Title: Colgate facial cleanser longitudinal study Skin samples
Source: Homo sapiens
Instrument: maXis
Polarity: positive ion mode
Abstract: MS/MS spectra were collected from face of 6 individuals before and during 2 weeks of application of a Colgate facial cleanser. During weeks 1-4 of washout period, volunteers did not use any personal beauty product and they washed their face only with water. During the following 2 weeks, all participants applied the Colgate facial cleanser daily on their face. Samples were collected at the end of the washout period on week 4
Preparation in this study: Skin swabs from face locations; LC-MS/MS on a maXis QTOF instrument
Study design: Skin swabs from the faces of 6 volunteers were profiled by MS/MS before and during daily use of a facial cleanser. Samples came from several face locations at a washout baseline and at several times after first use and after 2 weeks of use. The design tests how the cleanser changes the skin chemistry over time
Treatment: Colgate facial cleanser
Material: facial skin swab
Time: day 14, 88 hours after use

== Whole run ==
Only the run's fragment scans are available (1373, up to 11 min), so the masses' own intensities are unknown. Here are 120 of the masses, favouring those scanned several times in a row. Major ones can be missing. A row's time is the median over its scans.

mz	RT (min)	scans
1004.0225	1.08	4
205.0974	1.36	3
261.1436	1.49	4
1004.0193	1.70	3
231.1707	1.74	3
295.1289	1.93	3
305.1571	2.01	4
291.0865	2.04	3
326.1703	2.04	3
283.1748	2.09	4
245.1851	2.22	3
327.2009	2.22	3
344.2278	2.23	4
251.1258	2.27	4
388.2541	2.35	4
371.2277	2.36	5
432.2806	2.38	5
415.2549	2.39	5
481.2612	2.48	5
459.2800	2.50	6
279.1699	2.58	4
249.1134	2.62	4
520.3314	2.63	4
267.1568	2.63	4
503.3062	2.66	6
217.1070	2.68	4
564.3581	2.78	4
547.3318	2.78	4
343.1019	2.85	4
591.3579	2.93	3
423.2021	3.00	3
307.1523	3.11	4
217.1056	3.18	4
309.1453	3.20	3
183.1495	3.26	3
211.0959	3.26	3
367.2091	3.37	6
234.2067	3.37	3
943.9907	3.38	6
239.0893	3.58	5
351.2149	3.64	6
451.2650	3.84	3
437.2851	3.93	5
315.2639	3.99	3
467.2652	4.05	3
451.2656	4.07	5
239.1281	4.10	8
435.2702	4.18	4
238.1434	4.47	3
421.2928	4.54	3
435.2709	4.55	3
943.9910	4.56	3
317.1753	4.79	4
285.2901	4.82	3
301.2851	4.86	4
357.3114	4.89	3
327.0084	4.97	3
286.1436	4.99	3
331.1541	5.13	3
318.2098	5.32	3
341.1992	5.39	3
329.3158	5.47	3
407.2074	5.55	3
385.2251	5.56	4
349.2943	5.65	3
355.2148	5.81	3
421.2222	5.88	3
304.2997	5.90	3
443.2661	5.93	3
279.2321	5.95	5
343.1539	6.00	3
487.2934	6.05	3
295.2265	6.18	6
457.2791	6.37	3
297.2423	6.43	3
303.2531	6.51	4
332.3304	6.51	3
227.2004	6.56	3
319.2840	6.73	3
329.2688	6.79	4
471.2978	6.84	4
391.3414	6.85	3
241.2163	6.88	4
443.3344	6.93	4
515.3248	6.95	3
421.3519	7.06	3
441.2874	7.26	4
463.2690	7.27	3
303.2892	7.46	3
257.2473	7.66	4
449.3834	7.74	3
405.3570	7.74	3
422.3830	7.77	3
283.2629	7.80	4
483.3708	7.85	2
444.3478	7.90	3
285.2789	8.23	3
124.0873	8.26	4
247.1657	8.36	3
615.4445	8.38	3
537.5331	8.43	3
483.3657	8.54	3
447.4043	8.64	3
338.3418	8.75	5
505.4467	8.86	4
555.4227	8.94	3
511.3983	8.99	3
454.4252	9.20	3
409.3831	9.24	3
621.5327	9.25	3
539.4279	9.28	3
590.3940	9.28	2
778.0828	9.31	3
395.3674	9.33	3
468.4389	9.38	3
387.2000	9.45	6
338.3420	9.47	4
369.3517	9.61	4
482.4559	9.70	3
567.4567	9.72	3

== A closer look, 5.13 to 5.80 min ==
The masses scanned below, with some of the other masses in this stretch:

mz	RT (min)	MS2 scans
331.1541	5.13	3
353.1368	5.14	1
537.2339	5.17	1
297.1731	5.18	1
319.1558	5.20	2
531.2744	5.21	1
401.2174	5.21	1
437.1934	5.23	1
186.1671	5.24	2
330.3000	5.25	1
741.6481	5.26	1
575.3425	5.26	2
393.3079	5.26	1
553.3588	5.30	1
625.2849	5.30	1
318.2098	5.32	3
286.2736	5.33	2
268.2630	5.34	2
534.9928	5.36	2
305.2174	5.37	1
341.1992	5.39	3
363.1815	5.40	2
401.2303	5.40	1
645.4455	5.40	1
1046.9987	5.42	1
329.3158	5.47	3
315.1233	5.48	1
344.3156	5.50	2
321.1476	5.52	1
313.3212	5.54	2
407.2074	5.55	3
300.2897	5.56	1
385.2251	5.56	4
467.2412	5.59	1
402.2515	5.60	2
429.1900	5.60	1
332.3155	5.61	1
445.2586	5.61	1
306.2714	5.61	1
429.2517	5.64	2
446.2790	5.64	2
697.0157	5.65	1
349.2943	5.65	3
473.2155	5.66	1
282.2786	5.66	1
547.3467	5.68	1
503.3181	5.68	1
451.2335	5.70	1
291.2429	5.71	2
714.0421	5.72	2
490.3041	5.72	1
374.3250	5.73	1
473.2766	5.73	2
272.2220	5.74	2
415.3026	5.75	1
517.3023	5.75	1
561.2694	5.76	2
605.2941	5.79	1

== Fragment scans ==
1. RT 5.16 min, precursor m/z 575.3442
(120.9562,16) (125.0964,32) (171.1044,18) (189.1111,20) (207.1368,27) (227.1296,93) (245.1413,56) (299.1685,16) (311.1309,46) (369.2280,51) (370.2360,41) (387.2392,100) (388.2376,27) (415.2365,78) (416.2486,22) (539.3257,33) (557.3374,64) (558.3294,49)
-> The ion is C29H51O11+. This scan alone may not settle the call.

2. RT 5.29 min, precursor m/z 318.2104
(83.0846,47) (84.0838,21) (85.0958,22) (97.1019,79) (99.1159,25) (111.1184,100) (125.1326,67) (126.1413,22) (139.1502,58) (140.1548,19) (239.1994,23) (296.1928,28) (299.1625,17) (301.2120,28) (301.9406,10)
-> Best ion formula, uncertain: C16H32NO3S+. This scan alone may not settle the call.

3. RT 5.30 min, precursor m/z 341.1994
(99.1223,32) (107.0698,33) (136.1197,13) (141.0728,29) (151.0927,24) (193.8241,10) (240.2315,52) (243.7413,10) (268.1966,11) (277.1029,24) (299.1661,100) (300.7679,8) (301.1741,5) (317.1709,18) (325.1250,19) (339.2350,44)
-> Best ion formula, uncertain: C15H33O6S+. This scan alone may not settle the call. Some main peaks are unassigned, so the spectrum may be mixed.

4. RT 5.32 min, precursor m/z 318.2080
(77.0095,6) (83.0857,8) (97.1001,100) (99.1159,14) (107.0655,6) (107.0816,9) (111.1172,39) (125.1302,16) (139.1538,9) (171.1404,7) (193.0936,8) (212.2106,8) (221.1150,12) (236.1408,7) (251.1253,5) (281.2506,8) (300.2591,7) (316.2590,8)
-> Best ion formula, uncertain: C16H32NO3S+. This scan alone may not settle the call. (p = 0.79).
Peak formulas, by exact mass: 83.0857: C6H11+; 97.1001: C7H13+; 99.1159: C7H15+; 111.1172: C8H15+

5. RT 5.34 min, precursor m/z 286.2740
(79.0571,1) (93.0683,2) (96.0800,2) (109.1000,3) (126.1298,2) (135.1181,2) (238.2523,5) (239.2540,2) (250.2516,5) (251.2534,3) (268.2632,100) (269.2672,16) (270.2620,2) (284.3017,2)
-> Tentatively 1-aminoheptadec-3-ene-1,2-diol, CCCCCCCCCCCCCC=CC(O)C(N)O or a related isomer (C17H35NO2, [M+H]+). (p = 0.51).
Peak formulas, by exact mass: 238.2523: C16H32N+ (loss of CH4O2); 250.2516: C17H32N+ (loss of 2 H2O); 268.2632: C17H34NO+ (loss of H2O)

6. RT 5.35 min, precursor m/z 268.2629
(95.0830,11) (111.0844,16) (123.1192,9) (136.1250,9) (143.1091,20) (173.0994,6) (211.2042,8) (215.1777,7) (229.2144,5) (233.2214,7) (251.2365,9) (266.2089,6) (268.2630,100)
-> Best ion formula, uncertain: C17H34NO+. This scan alone may not settle the call.

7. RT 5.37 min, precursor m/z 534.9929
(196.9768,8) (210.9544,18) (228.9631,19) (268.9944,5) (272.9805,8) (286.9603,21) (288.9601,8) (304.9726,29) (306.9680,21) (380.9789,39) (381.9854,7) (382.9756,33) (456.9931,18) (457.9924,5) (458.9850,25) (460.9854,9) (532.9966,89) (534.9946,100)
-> Likely inorganic or metal-containing ion. (p = 0.80)

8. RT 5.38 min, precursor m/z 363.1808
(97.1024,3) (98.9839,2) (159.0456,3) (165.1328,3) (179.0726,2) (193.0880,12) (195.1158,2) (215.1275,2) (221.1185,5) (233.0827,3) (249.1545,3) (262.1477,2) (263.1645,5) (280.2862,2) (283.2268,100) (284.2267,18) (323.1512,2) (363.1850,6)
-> Best ion formula, uncertain: C15H32NaO6S+. This scan alone may not settle the call.

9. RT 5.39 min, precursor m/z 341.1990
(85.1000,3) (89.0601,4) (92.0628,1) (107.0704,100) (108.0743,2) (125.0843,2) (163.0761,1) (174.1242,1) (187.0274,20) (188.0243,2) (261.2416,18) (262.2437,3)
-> Tentatively 2-(2-undecoxyethoxy)ethyl hydrogen sulfate, CCCCCCCCCCCOCCOCCOS(=O)(=O)O or a related isomer (C15H32O6S, [M+H]+). (p = 0.59).
Peak formulas, by exact mass: 89.0601: C4H9O2+; 107.0704: C4H11O3+; 187.0274: C4H11O6S+; 261.2416: C15H33O3+ (loss of SO3)

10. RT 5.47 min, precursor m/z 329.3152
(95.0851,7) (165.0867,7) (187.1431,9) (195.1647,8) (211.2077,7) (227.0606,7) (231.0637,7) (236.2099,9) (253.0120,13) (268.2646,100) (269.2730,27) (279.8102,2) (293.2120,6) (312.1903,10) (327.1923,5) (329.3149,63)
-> Best ion formula, uncertain: C19H41N2O2+. (p = 0.73).
Structure candidates for C19H40N2O2 [M+H]+, most likely first: N,N-dimethyl-3-(tetradecanoylamino)propan-1-amine oxide, CCCCCCCCCCCCCC(=O)NCCC[N+](C)(C)[O-] (0.46); 6-(2-hydroxyethylamino)-N-undecylhexanamide, CCCCCCCCCCCNC(=O)CCCCCNCCO (0.03); none of these (0.51)
Peak formulas, by exact mass: 95.0851: C7H11+; 187.1431: C9H19N2O2+; 268.2646: C17H34NO+ (loss of C2H7NO); 329.3149: C19H41N2O2+ precursor

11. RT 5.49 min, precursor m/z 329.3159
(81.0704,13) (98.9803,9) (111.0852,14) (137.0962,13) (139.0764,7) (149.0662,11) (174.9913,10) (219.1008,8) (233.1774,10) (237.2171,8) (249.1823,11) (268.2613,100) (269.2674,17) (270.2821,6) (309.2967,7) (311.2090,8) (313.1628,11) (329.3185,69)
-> Ion C19H41N2O2+, likely [M+H]+ of C19H40N2O2; structure open. This scan alone may not settle the call. (p = 0.90).
Structure candidates for C19H40N2O2 [M+H]+, most likely first: N,N-dimethyl-3-(tetradecanoylamino)propan-1-amine oxide, CCCCCCCCCCCCCC(=O)NCCC[N+](C)(C)[O-] (0.42); none of these (0.58)
Peak formulas, by exact mass: 81.0704: C6H9+; 137.0962: C9H13O+; 139.0764: C8H11O2+; 268.2613: C17H34NO+ (loss of C2H7NO); 329.3185: C19H41N2O2+ precursor

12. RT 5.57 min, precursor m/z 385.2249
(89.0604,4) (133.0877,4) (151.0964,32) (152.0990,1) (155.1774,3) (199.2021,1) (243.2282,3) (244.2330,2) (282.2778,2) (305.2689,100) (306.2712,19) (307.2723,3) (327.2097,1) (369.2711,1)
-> Tentatively 2-[2-(2-undecoxyethoxy)ethoxy]ethyl hydrogen sulfate, CCCCCCCCCCCOCCOCCOCCOS(=O)(=O)O or a related isomer (C17H36O7S, [M+H]+). (p = 0.62).
Peak formulas, by exact mass: 89.0604: C4H9O2+; 151.0964: C6H15O4+; 305.2689: C17H37O4+ (loss of SO3)

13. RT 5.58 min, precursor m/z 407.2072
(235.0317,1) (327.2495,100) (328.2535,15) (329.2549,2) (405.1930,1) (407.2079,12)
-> Comes out with scan 12, and together they fit one molecule, C17H36O7S, as [M+H]+ there and [M+Na]+ here. That would make the ion C17H36NaO7S+.
Structure candidates for C17H36O7S [M+Na]+, most likely first: 2-[2-(2-undecoxyethoxy)ethoxy]ethyl hydrogen sulfate, CCCCCCCCCCCOCCOCCOCCOS(=O)(=O)O (0.46); none of these (0.54)
Peak formulas, by exact mass: 327.2495: C17H36NaO4+ (loss of SO3); 407.2079: C17H36NaO7S+ precursor

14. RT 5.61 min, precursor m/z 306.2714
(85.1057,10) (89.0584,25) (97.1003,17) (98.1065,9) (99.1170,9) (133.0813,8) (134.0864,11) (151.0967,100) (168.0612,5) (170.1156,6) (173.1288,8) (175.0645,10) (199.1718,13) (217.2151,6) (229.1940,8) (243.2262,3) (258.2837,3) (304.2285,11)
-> Best ion formula, uncertain: C17H37O4+. What was isolated is the M+1 isotope of that ion. (p = 0.69)

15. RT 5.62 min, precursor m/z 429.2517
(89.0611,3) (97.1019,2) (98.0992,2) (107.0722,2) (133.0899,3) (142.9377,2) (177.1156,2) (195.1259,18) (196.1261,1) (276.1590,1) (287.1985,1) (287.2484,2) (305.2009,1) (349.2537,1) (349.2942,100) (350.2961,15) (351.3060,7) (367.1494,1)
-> Best ion formula, uncertain: C19H41O8S+. This ion alone may not settle the call. (p = 0.85).
Peak formulas, by exact mass: 349.2942: C19H41O5+ (loss of SO3)

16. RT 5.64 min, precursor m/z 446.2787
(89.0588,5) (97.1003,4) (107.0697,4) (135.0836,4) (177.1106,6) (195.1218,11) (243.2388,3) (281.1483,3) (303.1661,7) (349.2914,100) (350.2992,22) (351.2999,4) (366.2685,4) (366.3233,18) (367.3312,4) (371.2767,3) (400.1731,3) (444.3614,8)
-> Tentatively CCCCCCCCCCCOCCOCCOCCOCCOS(=O)(=O)O or a related isomer (C19H40O8S, [M+NH4]+). (p = 0.58).
Peak formulas, by exact mass: 89.0588: C4H9O2+; 97.1003: C7H13+; 107.0697: C4H11O3+; 135.0836: C6H15OS+; 177.1106: C8H17O4+; 195.1218: C8H19O5+; 349.2914: C19H41O5+ (loss of H3NO3S)

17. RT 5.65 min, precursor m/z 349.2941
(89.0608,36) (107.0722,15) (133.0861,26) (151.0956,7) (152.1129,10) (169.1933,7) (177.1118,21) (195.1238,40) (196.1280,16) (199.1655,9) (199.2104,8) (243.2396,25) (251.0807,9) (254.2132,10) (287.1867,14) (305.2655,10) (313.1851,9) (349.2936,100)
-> Ion C19H41O5+, likely [M+H]+ of C19H40O5; structure open.

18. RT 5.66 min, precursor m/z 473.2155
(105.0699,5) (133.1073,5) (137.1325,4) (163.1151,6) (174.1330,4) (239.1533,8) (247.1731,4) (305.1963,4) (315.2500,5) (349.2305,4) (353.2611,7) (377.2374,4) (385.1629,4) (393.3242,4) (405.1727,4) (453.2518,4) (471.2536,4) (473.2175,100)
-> Comes out with scan 16, and the two masses fit one molecule, C19H40O8S, as [M+NH4]+ there and [M+2Na-H]+ here. Without that clue: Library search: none. No confident formula. By mass alone: 137.1325 C10H17+, 105.0699 C8H9+.

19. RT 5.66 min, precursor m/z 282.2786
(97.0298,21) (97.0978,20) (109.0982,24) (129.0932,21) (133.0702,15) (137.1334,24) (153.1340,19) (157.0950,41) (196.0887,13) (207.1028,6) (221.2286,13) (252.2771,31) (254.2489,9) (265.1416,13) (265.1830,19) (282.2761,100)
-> Ion C18H36NO+, likely [M+H]+ of C18H35NO; structure open. Some main peaks are unassigned, so the spectrum may be mixed.

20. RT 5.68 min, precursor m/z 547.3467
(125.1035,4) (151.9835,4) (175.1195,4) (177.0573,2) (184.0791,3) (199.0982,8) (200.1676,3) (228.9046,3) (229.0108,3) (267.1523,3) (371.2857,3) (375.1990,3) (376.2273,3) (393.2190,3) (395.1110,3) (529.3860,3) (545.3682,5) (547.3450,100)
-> The ion is C26H52NaO10+. This ion alone may not settle the call.

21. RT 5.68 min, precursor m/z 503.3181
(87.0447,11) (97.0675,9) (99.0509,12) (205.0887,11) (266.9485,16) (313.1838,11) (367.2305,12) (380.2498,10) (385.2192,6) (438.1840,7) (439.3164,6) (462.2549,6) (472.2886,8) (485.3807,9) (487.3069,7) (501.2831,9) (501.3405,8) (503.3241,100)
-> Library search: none. No confident formula. By mass alone: 87.0447 C4H7O2+.

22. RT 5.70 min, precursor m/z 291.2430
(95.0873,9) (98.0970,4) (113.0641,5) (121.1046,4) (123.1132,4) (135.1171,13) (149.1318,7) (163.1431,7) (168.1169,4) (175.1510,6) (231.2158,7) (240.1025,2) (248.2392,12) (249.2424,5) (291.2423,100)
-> Best ion formula, uncertain: C18H31N2O+.

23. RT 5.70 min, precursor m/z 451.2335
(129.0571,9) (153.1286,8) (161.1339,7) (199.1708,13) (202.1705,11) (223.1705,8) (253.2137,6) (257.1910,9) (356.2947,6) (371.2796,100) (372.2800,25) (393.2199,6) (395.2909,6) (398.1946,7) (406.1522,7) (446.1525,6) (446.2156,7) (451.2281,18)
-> Comes out with scan 16, and together they fit one molecule, C19H40O8S, as [M+NH4]+ there and [M+Na]+ here. So this ion is probably C19H40NaO8S+.

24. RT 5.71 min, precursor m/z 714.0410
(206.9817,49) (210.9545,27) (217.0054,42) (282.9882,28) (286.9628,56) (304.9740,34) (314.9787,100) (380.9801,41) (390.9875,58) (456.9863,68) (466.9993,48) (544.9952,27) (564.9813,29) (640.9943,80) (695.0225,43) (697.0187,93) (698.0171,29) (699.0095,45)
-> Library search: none. No confident formula. Losses from the precursor: NH3 to 697.0187.

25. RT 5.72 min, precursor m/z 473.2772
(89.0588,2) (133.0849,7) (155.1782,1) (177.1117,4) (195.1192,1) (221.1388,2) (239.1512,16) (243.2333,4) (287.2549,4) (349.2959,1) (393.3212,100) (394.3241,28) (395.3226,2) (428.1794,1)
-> Ion C21H45O9S+, likely [M+H]+ of C21H44O9S; structure open. (p = 0.91). Class: Organic sulfuric acids and derivatives.
Structure candidates for C21H44O9S [M+H]+, most likely first: CCCCCCCCCCCOCCOCCOCCOCCOCCOS(=O)(=O)O (in silico) (0.20); none of these (0.80)
Peak formulas, by exact mass: 133.0849: C6H13O3+; 243.2333: C15H31O2+; 393.3212: C21H45O6+ (loss of SO3)

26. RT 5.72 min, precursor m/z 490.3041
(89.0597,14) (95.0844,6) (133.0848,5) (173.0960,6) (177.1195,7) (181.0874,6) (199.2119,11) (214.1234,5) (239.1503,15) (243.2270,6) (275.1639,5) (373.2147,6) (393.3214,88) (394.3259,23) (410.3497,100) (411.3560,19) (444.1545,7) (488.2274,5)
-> Appears at about the same time as scan 25, and the two masses fit one molecule, C21H44O9S, as [M+H]+ there and [M+NH4]+ here. That would make the ion C21H48NO9S+.

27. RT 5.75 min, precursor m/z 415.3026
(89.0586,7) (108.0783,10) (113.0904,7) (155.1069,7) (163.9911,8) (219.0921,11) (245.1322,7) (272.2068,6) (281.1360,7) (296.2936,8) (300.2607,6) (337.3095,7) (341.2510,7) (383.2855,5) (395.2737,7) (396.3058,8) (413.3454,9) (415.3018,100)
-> Best ion formula, uncertain: C21H44NaO6+. This ion alone may not settle the call.

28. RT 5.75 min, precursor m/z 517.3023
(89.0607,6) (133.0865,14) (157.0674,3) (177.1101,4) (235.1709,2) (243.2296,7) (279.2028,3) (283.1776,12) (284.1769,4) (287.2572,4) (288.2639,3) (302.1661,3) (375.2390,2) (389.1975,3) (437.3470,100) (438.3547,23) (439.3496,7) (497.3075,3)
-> Ion C23H49O10S+, likely [M+H]+ of C23H48O10S; structure open. (p = 0.87).
Structure candidates for C23H48O10S [M+H]+, most likely first: CCCCCCCCCCCOCCOCCOCCOCCOCCOCCOS(=O)(=O)O (in silico) (0.18); none of these (0.82)
Peak formulas, by exact mass: 89.0607: C4H9O2+; 133.0865: C6H13O3+; 243.2296: C15H31O2+; 287.2572: C17H35O3+; 437.3470: C23H49O7+ (loss of SO3)

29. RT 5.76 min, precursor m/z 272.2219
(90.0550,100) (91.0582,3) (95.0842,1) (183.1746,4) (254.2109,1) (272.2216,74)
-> Likely 2-(dodecanoylamino)propanoic acid, CCCCCCCCCCCC(=O)NC(C)C(=O)O or a close isomer (C15H29NO3, [M+H]+). (p = 0.81).
Structure candidates for C15H29NO3 [M+H]+, most likely first: 2-(dodecanoylamino)propanoic acid, CCCCCCCCCCCC(=O)NC(C)C(=O)O (0.40); N-Dodecanoyl-N-methylglycine, CCCCCCCCCCCC(=O)N(C)CC(=O)O (0.17); none of these (0.43)
Peak formulas, by exact mass: 90.0550: C3H8NO2+; 183.1746: C12H23O+ (loss of C3H7NO2); 272.2216: C15H30NO3+ precursor

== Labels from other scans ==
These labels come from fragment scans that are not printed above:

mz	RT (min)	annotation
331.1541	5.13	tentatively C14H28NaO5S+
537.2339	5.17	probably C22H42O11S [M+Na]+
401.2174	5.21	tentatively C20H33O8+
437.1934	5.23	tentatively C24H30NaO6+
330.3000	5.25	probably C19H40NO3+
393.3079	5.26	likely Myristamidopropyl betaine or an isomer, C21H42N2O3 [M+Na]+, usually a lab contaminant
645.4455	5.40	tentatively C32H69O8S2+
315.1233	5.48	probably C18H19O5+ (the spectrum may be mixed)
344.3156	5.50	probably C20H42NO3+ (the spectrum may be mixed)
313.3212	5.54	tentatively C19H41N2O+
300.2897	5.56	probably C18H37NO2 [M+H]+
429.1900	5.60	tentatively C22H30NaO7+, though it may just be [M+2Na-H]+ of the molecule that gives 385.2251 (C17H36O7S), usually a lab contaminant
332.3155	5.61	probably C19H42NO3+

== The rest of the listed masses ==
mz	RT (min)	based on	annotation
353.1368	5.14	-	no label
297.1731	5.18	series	likely a PEG-type polymer or detergent, in a series 44.026 Da apart in neutral mass
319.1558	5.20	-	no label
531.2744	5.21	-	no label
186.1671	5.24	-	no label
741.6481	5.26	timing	probably [2M+H]+ of the molecule that gives 393.3079 (likely Myristamidopropyl betaine or an isomer), usually a lab contaminant
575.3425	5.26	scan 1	probably C29H51O11+
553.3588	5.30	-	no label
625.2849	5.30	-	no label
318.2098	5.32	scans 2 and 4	tentatively C16H32NO3S+
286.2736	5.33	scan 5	tentatively 1-aminoheptadec-3-ene-1,2-diol or an isomer, C17H35NO2 [M+H]+
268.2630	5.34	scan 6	tentatively C17H34NO+
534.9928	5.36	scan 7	probably an inorganic or metal-containing ion
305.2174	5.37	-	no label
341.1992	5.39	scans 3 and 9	tentatively 2-(2-undecoxyethoxy)ethyl hydrogen sulfate or an isomer, C15H32O6S [M+H]+, usually a lab contaminant
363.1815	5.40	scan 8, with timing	probably [M+Na]+ of the molecule that gives 341.1992 (tentatively 2-(2-undecoxyethoxy)ethyl hydrogen sulfate or an isomer), usually a lab contaminant
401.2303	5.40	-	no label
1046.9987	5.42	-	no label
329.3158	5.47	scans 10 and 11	probably C19H40N2O2 [M+H]+
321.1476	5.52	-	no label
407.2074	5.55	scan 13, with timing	probably [M+Na]+ of the molecule that gives 385.2251 (C17H36O7S), usually a lab contaminant
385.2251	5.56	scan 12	tentatively 2-[2-(2-undecoxyethoxy)ethoxy]ethyl hydrogen sulfate or an isomer, C17H36O7S [M+H]+, usually a lab contaminant
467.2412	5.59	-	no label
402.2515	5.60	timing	probably [M+NH4]+ of the molecule that gives 385.2251 (C17H36O7S), usually a lab contaminant
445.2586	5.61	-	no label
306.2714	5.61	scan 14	perhaps an isotope peak of C17H37O4+
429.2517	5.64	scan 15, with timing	probably [M+H]+ of the molecule that gives 446.2790 (tentatively CCCCCCCCCCCOCCOCCOCCOCCOS(=O)(=O)O or an isomer), usually a lab contaminant
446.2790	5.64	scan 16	tentatively CCCCCCCCCCCOCCOCCOCCOCCOS(=O)(=O)O or an isomer, C19H40O8S [M+NH4]+, usually a lab contaminant
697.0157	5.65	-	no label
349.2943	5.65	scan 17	probably C19H40O5 [M+H]+
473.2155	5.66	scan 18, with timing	probably [M+2Na-H]+ of the molecule that gives 446.2790 (tentatively CCCCCCCCCCCOCCOCCOCCOCCOS(=O)(=O)O or an isomer), usually a lab contaminant
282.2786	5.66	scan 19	probably C18H35NO [M+H]+ (the spectrum may be mixed)
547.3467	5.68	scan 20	probably C26H52NaO10+
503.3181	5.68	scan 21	no label
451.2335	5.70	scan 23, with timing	probably [M+Na]+ of the molecule that gives 446.2790 (tentatively CCCCCCCCCCCOCCOCCOCCOCCOS(=O)(=O)O or an isomer), usually a lab contaminant
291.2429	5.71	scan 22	tentatively C18H31N2O+
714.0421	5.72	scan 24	no label
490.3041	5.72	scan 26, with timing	probably [M+NH4]+ of the molecule that gives 473.2766 (C21H44O9S), in a PEG-type series, so probably a contaminant
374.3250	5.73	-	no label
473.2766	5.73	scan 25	probably C21H44O9S [M+H]+, in a PEG-type series, so probably a contaminant
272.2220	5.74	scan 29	likely 2-(dodecanoylamino)propanoic acid or an isomer, C15H29NO3 [M+H]+
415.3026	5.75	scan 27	tentatively C21H44NaO6+
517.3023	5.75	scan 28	probably C23H48O10S [M+H]+, in a PEG-type series, so probably a contaminant
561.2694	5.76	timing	probably [M+2Na-H]+ of the molecule that gives 517.3023 (C23H48O10S), in a PEG-type series, so probably a contaminant
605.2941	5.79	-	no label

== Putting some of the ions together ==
- At 5.26 min, 2 masses probably come from one molecule, likely Myristamidopropyl betaine or an isomer (C21H42N2O3), usually a lab contaminant: 393.3079 [M+Na]+ and 741.6481 [2M+H]+.
- At 5.39 min, 2 masses probably come from one molecule, tentatively 2-(2-undecoxyethoxy)ethyl hydrogen sulfate or an isomer (C15H32O6S), usually a lab contaminant: 341.1992 [M+H]+ and 363.1815 [M+Na]+.
- At 5.56 min, 3 masses probably come from one molecule, tentatively 2-[2-(2-undecoxyethoxy)ethoxy]ethyl hydrogen sulfate or an isomer (C17H36O7S), usually a lab contaminant: 385.2251 [M+H]+, 407.2074 [M+Na]+ and 402.2515 [M+NH4]+.
- At 5.64 min, 4 masses probably come from one molecule, tentatively CCCCCCCCCCCOCCOCCOCCOCCOS(=O)(=O)O or an isomer (C19H40O8S), usually a lab contaminant: 446.2790 [M+NH4]+, 429.2517 [M+H]+, 451.2335 [M+Na]+ and 473.2155 [M+2Na-H]+.
- At 5.73 min, 2 masses probably come from one molecule, C21H44O9S, in a PEG-type series, so probably a contaminant: 473.2766 [M+H]+ and 490.3041 [M+NH4]+.
- At 5.75 min, 2 masses probably come from one molecule, C23H48O10S, in a PEG-type series, so probably a contaminant: 517.3023 [M+H]+ and 561.2694 [M+2Na-H]+.